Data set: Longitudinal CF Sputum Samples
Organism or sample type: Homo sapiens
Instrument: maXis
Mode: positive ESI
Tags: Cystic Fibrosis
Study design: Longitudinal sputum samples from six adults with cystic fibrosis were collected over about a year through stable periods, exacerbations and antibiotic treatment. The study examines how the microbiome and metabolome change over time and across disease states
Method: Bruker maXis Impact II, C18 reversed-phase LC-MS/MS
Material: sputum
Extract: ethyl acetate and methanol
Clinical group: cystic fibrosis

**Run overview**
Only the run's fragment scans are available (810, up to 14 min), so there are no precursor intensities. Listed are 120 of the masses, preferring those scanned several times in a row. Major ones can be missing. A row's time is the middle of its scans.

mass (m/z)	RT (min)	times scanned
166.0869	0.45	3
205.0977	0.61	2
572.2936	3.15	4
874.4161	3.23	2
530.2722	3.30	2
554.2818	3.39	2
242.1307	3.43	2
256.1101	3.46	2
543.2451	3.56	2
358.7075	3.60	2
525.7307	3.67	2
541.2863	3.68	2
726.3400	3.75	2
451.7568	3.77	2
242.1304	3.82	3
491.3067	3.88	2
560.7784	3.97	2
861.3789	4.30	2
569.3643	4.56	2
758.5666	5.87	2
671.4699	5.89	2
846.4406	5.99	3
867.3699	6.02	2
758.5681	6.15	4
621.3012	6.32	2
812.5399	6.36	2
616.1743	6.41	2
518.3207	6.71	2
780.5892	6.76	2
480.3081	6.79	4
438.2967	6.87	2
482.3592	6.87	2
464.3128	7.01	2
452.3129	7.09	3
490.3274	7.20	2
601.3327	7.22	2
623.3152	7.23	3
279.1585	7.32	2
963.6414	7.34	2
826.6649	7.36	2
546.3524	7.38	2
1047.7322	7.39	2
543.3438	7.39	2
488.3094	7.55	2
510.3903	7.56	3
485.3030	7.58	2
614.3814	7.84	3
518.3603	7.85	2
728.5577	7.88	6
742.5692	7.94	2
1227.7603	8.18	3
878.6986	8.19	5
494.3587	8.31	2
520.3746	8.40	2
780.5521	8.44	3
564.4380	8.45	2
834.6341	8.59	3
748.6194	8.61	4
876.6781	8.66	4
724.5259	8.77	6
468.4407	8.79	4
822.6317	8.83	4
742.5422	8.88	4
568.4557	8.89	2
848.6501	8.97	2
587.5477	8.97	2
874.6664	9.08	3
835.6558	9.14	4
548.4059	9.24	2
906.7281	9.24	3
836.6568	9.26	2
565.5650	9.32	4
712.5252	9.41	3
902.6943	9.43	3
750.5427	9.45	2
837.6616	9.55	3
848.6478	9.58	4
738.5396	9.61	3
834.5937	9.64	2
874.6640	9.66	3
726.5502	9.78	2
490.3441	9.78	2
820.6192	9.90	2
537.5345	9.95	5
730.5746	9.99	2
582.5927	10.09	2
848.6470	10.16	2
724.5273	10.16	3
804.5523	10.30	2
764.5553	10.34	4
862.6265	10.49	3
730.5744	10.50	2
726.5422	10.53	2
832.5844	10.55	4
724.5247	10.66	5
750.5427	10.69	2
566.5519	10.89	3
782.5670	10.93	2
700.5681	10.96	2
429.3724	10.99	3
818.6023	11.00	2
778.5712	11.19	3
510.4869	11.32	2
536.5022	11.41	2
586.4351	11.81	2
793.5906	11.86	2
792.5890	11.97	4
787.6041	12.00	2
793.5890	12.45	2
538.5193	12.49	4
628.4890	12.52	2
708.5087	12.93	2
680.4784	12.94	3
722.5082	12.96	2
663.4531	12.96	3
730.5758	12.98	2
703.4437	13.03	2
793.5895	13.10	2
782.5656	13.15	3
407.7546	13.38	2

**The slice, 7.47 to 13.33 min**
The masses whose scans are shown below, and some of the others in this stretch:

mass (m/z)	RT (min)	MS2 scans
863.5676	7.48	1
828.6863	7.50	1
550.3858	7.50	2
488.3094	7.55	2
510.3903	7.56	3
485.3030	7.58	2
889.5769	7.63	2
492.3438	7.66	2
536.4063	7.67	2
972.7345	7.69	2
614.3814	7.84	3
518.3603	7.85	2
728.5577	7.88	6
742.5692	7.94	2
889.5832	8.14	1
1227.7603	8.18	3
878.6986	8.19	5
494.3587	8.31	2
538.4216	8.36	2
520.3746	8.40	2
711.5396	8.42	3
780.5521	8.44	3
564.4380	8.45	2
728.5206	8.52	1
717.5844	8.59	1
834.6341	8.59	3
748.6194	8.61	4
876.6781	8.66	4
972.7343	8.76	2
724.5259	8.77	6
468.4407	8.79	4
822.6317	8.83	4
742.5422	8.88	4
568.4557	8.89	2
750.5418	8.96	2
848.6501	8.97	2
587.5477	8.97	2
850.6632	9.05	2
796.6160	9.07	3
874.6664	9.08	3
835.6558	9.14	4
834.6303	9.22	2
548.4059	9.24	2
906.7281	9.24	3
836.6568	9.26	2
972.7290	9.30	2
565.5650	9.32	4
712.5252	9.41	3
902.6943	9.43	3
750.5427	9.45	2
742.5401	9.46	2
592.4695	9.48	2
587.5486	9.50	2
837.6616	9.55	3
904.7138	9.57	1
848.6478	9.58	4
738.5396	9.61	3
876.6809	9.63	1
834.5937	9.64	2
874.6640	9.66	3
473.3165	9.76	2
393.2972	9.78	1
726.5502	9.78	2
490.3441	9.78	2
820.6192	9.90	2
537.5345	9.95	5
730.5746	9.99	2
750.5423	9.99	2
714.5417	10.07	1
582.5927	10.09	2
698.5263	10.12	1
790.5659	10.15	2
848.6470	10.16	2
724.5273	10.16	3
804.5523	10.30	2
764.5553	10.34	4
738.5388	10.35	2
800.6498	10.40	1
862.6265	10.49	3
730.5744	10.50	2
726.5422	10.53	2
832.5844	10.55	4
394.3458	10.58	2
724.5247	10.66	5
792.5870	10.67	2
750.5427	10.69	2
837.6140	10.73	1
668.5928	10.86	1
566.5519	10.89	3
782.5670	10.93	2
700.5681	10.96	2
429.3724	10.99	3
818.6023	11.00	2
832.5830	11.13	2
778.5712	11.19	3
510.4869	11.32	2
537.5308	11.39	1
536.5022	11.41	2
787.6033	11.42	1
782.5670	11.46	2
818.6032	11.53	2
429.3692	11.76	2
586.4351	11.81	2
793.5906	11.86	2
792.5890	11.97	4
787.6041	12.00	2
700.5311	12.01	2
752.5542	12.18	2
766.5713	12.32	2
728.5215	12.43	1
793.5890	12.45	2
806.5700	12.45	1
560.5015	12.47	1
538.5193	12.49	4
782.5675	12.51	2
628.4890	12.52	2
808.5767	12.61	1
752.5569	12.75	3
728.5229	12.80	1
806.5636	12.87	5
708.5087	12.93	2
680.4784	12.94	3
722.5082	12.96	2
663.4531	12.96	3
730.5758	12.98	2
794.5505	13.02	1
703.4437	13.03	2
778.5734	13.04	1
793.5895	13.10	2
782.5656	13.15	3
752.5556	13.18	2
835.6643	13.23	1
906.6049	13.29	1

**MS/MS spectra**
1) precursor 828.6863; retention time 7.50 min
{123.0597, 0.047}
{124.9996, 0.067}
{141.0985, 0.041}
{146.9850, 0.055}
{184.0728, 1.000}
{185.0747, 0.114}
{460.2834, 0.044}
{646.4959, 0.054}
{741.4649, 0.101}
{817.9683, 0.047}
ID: Ion formula probably C48H95NO7P+.

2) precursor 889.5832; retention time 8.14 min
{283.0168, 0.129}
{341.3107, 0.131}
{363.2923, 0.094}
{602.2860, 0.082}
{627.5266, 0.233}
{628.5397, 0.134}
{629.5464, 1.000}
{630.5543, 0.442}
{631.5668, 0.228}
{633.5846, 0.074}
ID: A weak lead: PI 38:3, C47H85O13P, [M+H]+. A better scan would help confirm this.

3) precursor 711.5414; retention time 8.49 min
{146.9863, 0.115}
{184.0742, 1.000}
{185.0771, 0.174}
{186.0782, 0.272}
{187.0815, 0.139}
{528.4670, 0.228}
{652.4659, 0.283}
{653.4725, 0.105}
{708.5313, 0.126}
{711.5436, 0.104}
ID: Ion formula probably C40H76N2O6P+.

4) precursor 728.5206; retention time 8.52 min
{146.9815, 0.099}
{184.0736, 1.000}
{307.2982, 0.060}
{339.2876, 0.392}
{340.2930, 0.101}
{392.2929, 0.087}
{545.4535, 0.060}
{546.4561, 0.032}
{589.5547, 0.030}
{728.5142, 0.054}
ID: C40H75NO8P+; most likely C40H74NO8P as [M+H]+. No structure assigned. Likely class: Glycerophospholipids.

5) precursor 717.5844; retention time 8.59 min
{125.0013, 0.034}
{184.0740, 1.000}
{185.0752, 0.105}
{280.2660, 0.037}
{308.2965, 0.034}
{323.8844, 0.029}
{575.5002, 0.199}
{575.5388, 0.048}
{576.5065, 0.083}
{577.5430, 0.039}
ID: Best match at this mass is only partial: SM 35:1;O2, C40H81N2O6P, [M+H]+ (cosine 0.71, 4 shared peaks).

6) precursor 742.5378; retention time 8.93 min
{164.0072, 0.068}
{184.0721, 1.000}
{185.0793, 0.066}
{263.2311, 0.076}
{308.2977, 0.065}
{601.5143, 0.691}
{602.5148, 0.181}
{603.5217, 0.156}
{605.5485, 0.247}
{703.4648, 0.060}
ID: Ion formula C41H77NO8P+; adduct and structure open.

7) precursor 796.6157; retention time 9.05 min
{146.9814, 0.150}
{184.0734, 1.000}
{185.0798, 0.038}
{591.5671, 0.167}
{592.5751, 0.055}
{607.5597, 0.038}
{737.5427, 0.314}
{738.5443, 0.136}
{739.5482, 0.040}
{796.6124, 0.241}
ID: Ion formula probably C44H88NNaO7P+. Likely class: Glycerophospholipids.

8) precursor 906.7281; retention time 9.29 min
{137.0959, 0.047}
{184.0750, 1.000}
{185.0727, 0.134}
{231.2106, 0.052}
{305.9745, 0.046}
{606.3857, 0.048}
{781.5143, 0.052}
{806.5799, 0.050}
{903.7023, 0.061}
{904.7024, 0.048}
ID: A weak lead: PC O-46:5, C54H100NO7P, [M+H]+.

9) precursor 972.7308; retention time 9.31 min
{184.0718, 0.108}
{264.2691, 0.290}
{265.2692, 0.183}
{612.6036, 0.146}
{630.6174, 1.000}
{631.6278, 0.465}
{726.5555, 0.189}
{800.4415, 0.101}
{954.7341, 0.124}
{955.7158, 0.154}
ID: Neutral losses: NH3 to 955.7158. Assigned product ions: 955.7158 C54H99O13+, 726.5555 C41H76NO9+, 264.2691 C18H34N+. Ion formula C54H102NO13+; adduct and structure open.

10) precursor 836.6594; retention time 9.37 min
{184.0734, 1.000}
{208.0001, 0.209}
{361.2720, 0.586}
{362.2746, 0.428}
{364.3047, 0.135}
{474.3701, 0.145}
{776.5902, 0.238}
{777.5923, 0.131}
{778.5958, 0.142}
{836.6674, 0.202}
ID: Neutral losses: C3H9N to 777.5923.

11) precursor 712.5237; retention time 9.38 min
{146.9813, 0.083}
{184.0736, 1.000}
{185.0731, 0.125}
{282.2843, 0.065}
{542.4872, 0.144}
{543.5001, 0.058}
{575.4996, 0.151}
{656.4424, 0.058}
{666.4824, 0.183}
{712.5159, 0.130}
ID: A weak lead: LPC 32:4, C40H74NO7P, [M+H]+.

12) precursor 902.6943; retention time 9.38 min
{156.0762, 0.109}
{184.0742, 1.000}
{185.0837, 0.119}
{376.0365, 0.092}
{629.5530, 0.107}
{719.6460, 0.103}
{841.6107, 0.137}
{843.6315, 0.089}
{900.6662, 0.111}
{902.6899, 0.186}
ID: A weak lead: PC O-46:7, C54H96NO7P, [M+H]+. A better scan would help confirm this.

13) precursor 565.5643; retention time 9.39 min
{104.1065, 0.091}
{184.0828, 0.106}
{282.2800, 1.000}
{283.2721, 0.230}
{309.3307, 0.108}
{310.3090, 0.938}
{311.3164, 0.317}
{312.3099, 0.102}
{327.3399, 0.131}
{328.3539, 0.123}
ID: Ion formula C36H73N2O2+; adduct and structure open. A better scan would help confirm this.

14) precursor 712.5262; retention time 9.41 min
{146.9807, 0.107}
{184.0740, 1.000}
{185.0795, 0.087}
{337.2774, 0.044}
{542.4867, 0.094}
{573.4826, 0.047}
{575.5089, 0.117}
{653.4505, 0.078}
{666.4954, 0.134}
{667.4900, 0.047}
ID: Assigned ions: 575.5089 C37H67O4+, 337.2774 C21H37O3+. C40H75NO7P+; most likely C40H74NO7P as [M+H]+. No structure assigned. Likely class: Glycerophospholipids.

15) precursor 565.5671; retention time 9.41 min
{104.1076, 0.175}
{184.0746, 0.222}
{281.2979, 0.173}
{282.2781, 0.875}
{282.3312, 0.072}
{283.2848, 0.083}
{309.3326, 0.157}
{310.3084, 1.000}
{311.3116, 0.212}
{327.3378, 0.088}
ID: Assigned ions: 327.3378 C20H43N2O+, 281.2979 C18H37N2+, 104.1076 C5H14NO+. C36H73N2O2+; most likely C36H72N2O2 as [M+H]+. No structure assigned.

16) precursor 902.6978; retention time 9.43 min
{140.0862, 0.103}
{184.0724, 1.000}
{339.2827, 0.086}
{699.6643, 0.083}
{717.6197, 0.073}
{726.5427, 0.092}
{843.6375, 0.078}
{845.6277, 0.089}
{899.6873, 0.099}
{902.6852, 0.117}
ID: Ion formula probably C54H97NO7P+. A better scan would help confirm this.

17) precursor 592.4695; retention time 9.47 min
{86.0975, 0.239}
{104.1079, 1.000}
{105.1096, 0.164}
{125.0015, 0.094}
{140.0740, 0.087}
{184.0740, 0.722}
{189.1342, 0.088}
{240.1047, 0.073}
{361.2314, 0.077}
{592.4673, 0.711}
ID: By mass alone: 104.1079 C5H14NO+, 86.0975 C5H12N+. Commonly read as 104.1079 (choline), though other structures fit. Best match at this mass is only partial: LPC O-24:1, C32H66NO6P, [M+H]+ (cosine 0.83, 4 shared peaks).

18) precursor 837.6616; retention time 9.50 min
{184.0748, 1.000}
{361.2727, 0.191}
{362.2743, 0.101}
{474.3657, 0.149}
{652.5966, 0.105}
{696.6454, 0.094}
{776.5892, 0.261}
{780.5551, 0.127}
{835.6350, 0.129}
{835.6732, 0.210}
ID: No annotation.

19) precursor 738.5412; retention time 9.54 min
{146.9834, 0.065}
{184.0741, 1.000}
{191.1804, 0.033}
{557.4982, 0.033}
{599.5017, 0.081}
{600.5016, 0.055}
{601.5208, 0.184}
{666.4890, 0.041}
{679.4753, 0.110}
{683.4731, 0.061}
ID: Neutral losses: C3H9N to 679.4753. Probably PC O-34:5, C42H76NO7P, as [M+H]+.

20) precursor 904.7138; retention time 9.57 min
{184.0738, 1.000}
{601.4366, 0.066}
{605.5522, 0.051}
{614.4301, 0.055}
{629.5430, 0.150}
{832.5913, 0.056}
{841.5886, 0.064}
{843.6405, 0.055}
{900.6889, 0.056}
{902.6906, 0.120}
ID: Probably PC O-46:6, C54H98NO7P, as [M+H]+.

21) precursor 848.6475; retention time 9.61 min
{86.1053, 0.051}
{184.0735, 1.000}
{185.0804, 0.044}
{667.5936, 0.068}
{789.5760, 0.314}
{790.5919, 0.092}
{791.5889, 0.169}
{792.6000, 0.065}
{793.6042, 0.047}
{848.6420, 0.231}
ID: Neutral losses: C3H9N to 789.5760. A weak lead: PC O-42:6, C50H90NO7P, [M+H]+. A better scan would help confirm this.

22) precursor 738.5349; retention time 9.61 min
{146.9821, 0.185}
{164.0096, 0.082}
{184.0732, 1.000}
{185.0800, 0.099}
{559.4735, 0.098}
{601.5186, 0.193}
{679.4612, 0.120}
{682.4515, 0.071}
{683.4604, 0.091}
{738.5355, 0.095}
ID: Ion formula probably C40H78NNaO7P+. Another ion of the same compound would help confirm this.

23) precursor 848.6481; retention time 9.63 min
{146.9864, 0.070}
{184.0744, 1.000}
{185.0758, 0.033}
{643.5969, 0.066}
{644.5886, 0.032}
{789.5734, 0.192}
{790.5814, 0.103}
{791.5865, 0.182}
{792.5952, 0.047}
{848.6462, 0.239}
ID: A weak lead: PC O-42:6, C50H90NO7P, [M+H]+. A better scan would help confirm this.

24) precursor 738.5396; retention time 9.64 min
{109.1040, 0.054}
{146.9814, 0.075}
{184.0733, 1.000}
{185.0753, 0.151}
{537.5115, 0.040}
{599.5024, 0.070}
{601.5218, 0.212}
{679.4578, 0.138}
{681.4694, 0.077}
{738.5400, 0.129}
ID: A weak lead: PC O-34:5, C42H76NO7P, [M+H]+.

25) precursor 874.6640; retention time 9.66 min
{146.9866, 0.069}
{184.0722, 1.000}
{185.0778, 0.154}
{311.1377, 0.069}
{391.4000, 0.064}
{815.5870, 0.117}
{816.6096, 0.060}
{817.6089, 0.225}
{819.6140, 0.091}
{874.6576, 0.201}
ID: Ion formula probably C52H93NO7P+. A better scan would help confirm this.

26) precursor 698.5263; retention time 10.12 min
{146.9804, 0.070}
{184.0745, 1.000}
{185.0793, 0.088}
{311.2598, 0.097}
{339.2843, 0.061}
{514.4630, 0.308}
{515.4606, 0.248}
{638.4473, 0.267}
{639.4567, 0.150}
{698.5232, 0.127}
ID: Neutral losses: C3H9N to 639.4567. Ion formula probably C37H75N2NaO6P+. What was isolated is the M+1 isotope of that ion.

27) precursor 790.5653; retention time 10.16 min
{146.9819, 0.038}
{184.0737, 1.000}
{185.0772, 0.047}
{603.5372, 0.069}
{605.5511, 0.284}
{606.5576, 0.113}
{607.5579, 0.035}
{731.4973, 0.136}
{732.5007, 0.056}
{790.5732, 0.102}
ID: Neutral losses: C3H9N to 731.4973. Ion formula probably C44H82NNaO7P+. Likely class: Glycerophospholipids. A better scan would help confirm this.

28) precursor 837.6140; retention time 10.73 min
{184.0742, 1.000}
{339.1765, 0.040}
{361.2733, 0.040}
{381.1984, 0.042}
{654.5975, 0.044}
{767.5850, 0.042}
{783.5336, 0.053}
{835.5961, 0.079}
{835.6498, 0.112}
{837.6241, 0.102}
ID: Ion formula probably C47H86N2O8P+.

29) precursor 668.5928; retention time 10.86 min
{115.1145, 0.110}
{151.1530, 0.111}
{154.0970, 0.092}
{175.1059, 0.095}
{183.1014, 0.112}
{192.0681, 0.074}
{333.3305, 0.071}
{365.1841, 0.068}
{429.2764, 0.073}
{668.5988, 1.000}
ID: Ion formula C42H79NNaO3+; adduct and structure open. Another ion of the same compound would help confirm this.

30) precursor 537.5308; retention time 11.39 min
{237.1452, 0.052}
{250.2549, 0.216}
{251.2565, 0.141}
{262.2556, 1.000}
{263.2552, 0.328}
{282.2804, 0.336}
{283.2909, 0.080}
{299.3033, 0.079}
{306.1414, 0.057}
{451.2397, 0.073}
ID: Ion formula probably C34H69N2O2+. A better scan would help confirm this.
Chance of each structure for C34H68N2O2 [M+H]+: N-[2-(hexadecanoylamino)ethyl]hexadecanamide, CCCCCCCCCCCCCCCC(=O)NCCNC(=O)CCCCCCCCCCCCCCC: 0.35; not listed: 0.65

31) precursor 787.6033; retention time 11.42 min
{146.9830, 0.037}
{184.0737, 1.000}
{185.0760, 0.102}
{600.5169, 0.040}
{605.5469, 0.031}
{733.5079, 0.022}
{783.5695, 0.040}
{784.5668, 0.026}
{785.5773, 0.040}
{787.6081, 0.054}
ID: Ion formula C44H85NO8P+; adduct and structure open. Likely class: Glycerophospholipids. What was isolated is the M+1 isotope of that ion.

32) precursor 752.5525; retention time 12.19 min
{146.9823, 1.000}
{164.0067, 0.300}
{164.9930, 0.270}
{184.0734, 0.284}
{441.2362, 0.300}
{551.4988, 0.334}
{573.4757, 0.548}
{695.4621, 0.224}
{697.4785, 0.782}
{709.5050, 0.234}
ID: Ion formula probably C43H79NO7P+. A better scan would help confirm this. Some main peaks are unassigned, so the spectrum may be mixed.

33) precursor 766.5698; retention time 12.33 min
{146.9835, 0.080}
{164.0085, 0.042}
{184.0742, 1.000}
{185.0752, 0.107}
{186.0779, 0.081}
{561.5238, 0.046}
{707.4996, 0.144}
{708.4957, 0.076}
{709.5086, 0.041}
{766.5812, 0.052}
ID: Neutral losses: C3H9N to 707.4996. Ion formula C44H81NO7P+; adduct and structure open. Likely class: Glycerophospholipids. A better scan would help confirm this.

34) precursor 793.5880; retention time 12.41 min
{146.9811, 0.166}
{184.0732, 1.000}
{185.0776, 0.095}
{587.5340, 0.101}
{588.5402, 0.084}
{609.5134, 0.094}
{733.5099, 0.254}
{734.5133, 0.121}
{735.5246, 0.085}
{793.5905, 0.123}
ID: Ion formula probably C46H83NO7P+. What was isolated is the M+1 isotope of that ion.

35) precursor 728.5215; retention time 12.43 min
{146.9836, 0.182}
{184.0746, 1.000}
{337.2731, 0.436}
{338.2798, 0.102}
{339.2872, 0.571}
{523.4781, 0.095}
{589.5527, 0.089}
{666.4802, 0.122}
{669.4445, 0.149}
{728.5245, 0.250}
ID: C40H75NO8P+; most likely C40H74NO8P as [M+H]+. No structure assigned.

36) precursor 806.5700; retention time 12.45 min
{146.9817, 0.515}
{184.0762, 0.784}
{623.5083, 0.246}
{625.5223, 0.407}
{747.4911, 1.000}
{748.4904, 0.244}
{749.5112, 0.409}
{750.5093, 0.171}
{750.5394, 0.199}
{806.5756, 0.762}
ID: Neutral losses: C4H8 to 750.5093. Fragments: 750.5093 C42H73NO8P+, 749.5112 C43H74O8P+, 748.4904 C42H71NO8P+. Ion formula probably C46H81NO8P+. Likely class: Glycerophospholipids.

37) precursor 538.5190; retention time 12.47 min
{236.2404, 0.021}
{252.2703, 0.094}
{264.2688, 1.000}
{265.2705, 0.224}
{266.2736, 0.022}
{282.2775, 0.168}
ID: Fragments: 264.2688 C18H34N+, 252.2703 C17H34N+. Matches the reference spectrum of Cer 18:1;O2/16:0: C34H67NO3, ion [M+H]+. Double-bond positions are not determined. Compound class: ceramide.

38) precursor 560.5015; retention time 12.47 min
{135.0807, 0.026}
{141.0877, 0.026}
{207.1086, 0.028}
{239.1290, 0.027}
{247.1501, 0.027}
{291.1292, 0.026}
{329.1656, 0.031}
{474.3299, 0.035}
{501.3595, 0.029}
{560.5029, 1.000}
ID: Appears at about the same time as scan 37, and together they fit one molecule, C34H67NO3, as [M+H]+ there and [M+Na]+ here. So this ion is probably C34H67NNaO3+.

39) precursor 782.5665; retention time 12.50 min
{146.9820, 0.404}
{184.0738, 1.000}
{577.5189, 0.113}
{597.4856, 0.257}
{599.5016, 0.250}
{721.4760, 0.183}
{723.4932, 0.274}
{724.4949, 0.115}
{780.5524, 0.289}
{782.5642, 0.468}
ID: Assigned product ions: 597.4856 C32H70O7P+, 577.5189 C37H69O4+. Ion formula probably C44H81NO8P+. Likely class: Glycerophospholipids.

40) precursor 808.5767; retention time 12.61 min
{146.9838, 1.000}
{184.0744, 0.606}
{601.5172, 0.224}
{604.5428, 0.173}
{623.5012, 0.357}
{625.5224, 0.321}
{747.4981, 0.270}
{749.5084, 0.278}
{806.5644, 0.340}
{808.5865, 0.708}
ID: Neutral losses: C3H9N to 749.5084. Ion formula probably C46H81NO8P+. What was isolated is the M+2 isotope of that ion.

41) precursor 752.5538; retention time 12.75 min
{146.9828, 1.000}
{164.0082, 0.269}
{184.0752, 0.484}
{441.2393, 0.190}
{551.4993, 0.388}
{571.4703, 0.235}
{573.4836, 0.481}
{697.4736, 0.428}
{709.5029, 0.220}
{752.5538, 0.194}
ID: Ion formula C43H79NO7P+; adduct and structure open. A better scan would help confirm this.

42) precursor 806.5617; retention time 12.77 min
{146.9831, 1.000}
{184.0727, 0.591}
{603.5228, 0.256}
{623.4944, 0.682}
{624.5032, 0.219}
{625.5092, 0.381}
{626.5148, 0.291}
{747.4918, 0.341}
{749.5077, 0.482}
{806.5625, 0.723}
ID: Neutral losses: C3H9N to 747.4918.

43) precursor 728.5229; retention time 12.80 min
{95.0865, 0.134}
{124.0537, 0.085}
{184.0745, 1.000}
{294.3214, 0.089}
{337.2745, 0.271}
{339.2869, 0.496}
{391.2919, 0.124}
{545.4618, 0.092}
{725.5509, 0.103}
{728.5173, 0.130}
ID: Probably PC 32:3, C40H74NO8P, as [M+H]+.

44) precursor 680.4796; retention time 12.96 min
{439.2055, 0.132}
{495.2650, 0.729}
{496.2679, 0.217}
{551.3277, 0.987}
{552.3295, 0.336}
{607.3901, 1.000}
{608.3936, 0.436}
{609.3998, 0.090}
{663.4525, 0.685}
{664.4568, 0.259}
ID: Ion formula probably C42H67NO4P+. A better scan would help confirm this.

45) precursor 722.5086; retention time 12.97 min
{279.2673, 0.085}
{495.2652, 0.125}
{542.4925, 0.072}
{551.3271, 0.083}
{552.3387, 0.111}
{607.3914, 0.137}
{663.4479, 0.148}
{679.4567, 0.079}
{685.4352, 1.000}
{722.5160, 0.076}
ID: Ion formula probably C41H73NO7P+. A better scan would help confirm this. Some main peaks are unassigned, so the spectrum may be mixed.

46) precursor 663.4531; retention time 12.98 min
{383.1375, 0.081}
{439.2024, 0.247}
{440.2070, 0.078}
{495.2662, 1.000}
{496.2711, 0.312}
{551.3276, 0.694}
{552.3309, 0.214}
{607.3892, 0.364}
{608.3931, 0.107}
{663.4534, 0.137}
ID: Ion formula C42H64O4P+; adduct and structure open. A better scan would help confirm this.

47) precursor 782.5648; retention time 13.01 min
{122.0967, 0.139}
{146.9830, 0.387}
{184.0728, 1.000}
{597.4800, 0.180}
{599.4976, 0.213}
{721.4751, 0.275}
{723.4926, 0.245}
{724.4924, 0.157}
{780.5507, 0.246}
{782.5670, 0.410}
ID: Ion formula probably C42H82NNaO8P+. Likely class: Glycerophospholipids.

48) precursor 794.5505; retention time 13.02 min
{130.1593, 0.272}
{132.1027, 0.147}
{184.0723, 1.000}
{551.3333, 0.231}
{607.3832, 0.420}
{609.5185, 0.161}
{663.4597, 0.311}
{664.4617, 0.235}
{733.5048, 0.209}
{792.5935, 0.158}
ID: By mass alone: 130.1593 C8H20N+.

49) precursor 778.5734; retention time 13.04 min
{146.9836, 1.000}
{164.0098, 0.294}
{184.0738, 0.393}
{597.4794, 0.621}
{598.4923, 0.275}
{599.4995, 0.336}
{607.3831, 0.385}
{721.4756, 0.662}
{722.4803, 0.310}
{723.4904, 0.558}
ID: Ion formula probably C45H81NO7P+.

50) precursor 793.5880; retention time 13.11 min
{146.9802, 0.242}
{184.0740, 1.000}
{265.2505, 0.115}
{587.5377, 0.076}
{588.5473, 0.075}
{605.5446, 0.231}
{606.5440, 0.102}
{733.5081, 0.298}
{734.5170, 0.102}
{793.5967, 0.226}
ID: Neutral losses: C3H9N to 734.5170. A weak lead: SM 40:6;O3, C45H81N2O7P, [M+H]+. A better scan would help confirm this.

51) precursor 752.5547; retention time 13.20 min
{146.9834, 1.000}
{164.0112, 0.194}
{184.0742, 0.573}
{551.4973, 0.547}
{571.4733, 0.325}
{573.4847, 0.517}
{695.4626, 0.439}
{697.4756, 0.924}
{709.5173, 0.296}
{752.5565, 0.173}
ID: Ion formula probably C43H79NO7P+. A better scan would help confirm this.

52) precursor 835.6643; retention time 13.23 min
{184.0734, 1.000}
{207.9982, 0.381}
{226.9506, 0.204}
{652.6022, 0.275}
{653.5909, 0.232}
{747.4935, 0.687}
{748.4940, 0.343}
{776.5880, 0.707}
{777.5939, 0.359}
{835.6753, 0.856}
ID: Ion formula probably C47H93N2NaO6P+.

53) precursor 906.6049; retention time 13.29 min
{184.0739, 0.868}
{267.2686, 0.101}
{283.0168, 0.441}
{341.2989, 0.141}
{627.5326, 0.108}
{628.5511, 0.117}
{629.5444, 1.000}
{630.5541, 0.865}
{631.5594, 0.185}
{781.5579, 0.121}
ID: Fragments: 283.0168 C15H8O4P+, 267.2686 C18H35O+. Ion formula probably C47H89NO13P+.

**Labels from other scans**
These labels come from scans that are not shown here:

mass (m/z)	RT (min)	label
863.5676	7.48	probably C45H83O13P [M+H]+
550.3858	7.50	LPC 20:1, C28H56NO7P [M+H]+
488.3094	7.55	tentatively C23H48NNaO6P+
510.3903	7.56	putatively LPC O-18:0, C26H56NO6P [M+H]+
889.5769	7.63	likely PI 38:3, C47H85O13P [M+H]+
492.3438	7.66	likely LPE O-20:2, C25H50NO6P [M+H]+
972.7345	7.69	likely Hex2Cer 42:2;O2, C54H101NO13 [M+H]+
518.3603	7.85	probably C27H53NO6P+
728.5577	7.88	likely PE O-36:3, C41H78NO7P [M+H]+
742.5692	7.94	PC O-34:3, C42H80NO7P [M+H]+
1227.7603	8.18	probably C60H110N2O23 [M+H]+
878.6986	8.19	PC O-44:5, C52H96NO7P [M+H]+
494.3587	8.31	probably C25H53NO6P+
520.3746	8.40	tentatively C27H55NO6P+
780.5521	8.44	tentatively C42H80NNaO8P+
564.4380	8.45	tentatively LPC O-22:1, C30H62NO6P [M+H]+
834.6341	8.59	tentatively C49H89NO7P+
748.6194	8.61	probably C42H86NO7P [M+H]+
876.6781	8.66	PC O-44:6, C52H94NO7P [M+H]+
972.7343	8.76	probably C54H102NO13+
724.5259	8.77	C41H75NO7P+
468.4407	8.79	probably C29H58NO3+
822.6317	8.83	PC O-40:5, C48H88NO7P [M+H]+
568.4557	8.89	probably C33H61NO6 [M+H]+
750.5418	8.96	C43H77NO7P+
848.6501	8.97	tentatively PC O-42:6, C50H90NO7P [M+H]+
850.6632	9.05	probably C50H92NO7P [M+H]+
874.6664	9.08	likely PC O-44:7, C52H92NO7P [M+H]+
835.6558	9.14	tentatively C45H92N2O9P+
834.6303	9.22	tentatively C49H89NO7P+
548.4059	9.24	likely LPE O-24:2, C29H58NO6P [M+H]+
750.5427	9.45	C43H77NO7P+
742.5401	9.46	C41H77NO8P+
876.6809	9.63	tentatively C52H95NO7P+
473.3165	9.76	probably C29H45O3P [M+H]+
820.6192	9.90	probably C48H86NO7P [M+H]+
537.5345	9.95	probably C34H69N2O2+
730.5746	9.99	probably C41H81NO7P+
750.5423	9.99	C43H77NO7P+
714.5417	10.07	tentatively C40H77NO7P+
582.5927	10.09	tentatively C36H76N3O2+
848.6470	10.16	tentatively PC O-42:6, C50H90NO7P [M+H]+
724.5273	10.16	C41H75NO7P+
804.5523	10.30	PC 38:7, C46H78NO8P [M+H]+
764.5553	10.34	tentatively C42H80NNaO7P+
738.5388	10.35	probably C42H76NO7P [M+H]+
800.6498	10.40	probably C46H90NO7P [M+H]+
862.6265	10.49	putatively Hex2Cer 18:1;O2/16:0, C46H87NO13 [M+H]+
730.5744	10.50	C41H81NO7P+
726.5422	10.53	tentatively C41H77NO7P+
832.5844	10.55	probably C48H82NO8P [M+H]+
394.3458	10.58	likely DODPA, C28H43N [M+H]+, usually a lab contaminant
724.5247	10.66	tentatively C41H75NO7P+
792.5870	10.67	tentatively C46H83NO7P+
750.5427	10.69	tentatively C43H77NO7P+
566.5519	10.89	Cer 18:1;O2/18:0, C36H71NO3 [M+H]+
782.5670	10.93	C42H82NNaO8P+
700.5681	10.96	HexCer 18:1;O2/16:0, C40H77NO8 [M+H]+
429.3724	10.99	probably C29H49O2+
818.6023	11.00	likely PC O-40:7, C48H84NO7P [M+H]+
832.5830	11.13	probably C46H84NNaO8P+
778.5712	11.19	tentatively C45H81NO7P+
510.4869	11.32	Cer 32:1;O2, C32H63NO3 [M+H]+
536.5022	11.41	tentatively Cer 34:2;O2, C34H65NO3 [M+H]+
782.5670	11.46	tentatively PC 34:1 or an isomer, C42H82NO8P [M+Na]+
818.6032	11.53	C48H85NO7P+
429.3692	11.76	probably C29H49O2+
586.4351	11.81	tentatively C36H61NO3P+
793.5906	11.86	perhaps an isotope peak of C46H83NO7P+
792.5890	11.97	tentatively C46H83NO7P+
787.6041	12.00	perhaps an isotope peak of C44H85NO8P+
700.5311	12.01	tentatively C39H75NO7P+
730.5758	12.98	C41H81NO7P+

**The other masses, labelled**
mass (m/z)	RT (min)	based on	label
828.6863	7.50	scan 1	tentatively C48H95NO7P+
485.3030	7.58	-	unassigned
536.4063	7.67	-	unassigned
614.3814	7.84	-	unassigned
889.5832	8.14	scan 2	tentatively PI 38:3, C47H85O13P [M+H]+
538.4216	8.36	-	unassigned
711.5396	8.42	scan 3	tentatively C40H76N2O6P+
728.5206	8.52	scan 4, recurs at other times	probably C40H74NO8P [M+H]+ (perhaps background, or a peak's tail)
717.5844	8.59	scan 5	unassigned
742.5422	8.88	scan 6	probably C41H77NO8P+
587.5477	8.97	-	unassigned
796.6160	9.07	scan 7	tentatively C44H88NNaO7P+
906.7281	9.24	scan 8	tentatively PC O-46:5, C54H100NO7P [M+H]+
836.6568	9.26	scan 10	unassigned
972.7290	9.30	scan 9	probably C54H102NO13+
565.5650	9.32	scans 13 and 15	probably C36H72N2O2 [M+H]+
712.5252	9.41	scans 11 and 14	tentatively LPC 32:4, C40H74NO7P [M+H]+
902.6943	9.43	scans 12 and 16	tentatively PC O-46:7, C54H96NO7P [M+H]+
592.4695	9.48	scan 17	unassigned
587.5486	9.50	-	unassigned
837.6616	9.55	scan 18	unassigned
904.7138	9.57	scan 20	likely PC O-46:6, C54H98NO7P [M+H]+
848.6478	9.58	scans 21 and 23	tentatively PC O-42:6, C50H90NO7P [M+H]+
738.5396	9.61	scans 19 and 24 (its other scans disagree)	likely PC O-34:5, C42H76NO7P [M+H]+
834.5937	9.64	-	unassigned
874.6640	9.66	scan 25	tentatively C52H93NO7P+
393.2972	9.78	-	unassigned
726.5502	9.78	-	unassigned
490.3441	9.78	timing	probably [M+NH4]+ of the molecule that gives 473.3165 (C29H45O3P)
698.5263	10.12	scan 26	perhaps an isotope peak of C37H75N2NaO6P+
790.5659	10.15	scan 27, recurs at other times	tentatively C44H82NNaO7P+ (perhaps background, or a peak's tail)
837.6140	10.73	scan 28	tentatively C47H86N2O8P+
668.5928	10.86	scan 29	probably C42H79NNaO3+
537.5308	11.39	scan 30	tentatively C34H69N2O2+
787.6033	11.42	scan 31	perhaps an isotope peak of C44H85NO8P+
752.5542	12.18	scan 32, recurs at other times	tentatively C43H79NO7P+ (the spectrum may be mixed) (perhaps background, or a peak's tail)
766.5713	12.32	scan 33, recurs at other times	probably C44H81NO7P+ (perhaps background, or a peak's tail)
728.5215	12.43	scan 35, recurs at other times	probably C40H74NO8P [M+H]+ (perhaps background, or a peak's tail)
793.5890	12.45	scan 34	perhaps an isotope peak of C46H83NO7P+
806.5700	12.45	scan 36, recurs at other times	tentatively C46H81NO8P+ (perhaps background, or a peak's tail)
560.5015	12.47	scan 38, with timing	probably [M+Na]+ of the molecule that gives 538.5193 (putatively Cer 18:1;O2/16:0)
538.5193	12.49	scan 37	putatively Cer 18:1;O2/16:0, C34H67NO3 [M+H]+
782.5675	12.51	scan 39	tentatively C44H81NO8P+
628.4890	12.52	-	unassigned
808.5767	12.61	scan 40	perhaps an isotope peak of C46H81NO8P+
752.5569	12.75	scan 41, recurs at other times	probably C43H79NO7P+ (perhaps background, or a peak's tail)
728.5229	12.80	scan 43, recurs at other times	likely PC 32:3, C40H74NO8P [M+H]+ (perhaps background, or a peak's tail)
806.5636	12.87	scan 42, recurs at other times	unassigned (perhaps background, or a peak's tail)
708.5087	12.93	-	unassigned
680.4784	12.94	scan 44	tentatively C42H67NO4P+
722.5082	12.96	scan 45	tentatively C41H73NO7P+ (the spectrum may be mixed)
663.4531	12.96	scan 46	probably C42H64O4P+
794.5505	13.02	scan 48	unassigned
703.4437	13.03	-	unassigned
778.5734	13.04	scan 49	tentatively C45H81NO7P+
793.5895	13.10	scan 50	tentatively SM 40:6;O3, C45H81N2O7P [M+H]+
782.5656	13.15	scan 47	tentatively C42H82NNaO8P+
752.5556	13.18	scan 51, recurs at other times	tentatively C43H79NO7P+ (perhaps background, or a peak's tail)
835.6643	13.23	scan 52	tentatively C47H93N2NaO6P+
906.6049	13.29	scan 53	tentatively C47H89NO13P+

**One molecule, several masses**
- At 9.76 min, 2 masses probably come from one molecule, C29H45O3P: 473.3165 [M+H]+ and 490.3441 [M+NH4]+.
- At 12.49 min, 2 masses probably come from one molecule, putatively Cer 18:1;O2/16:0 (C34H67NO3): 538.5193 [M+H]+ and 560.5015 [M+Na]+.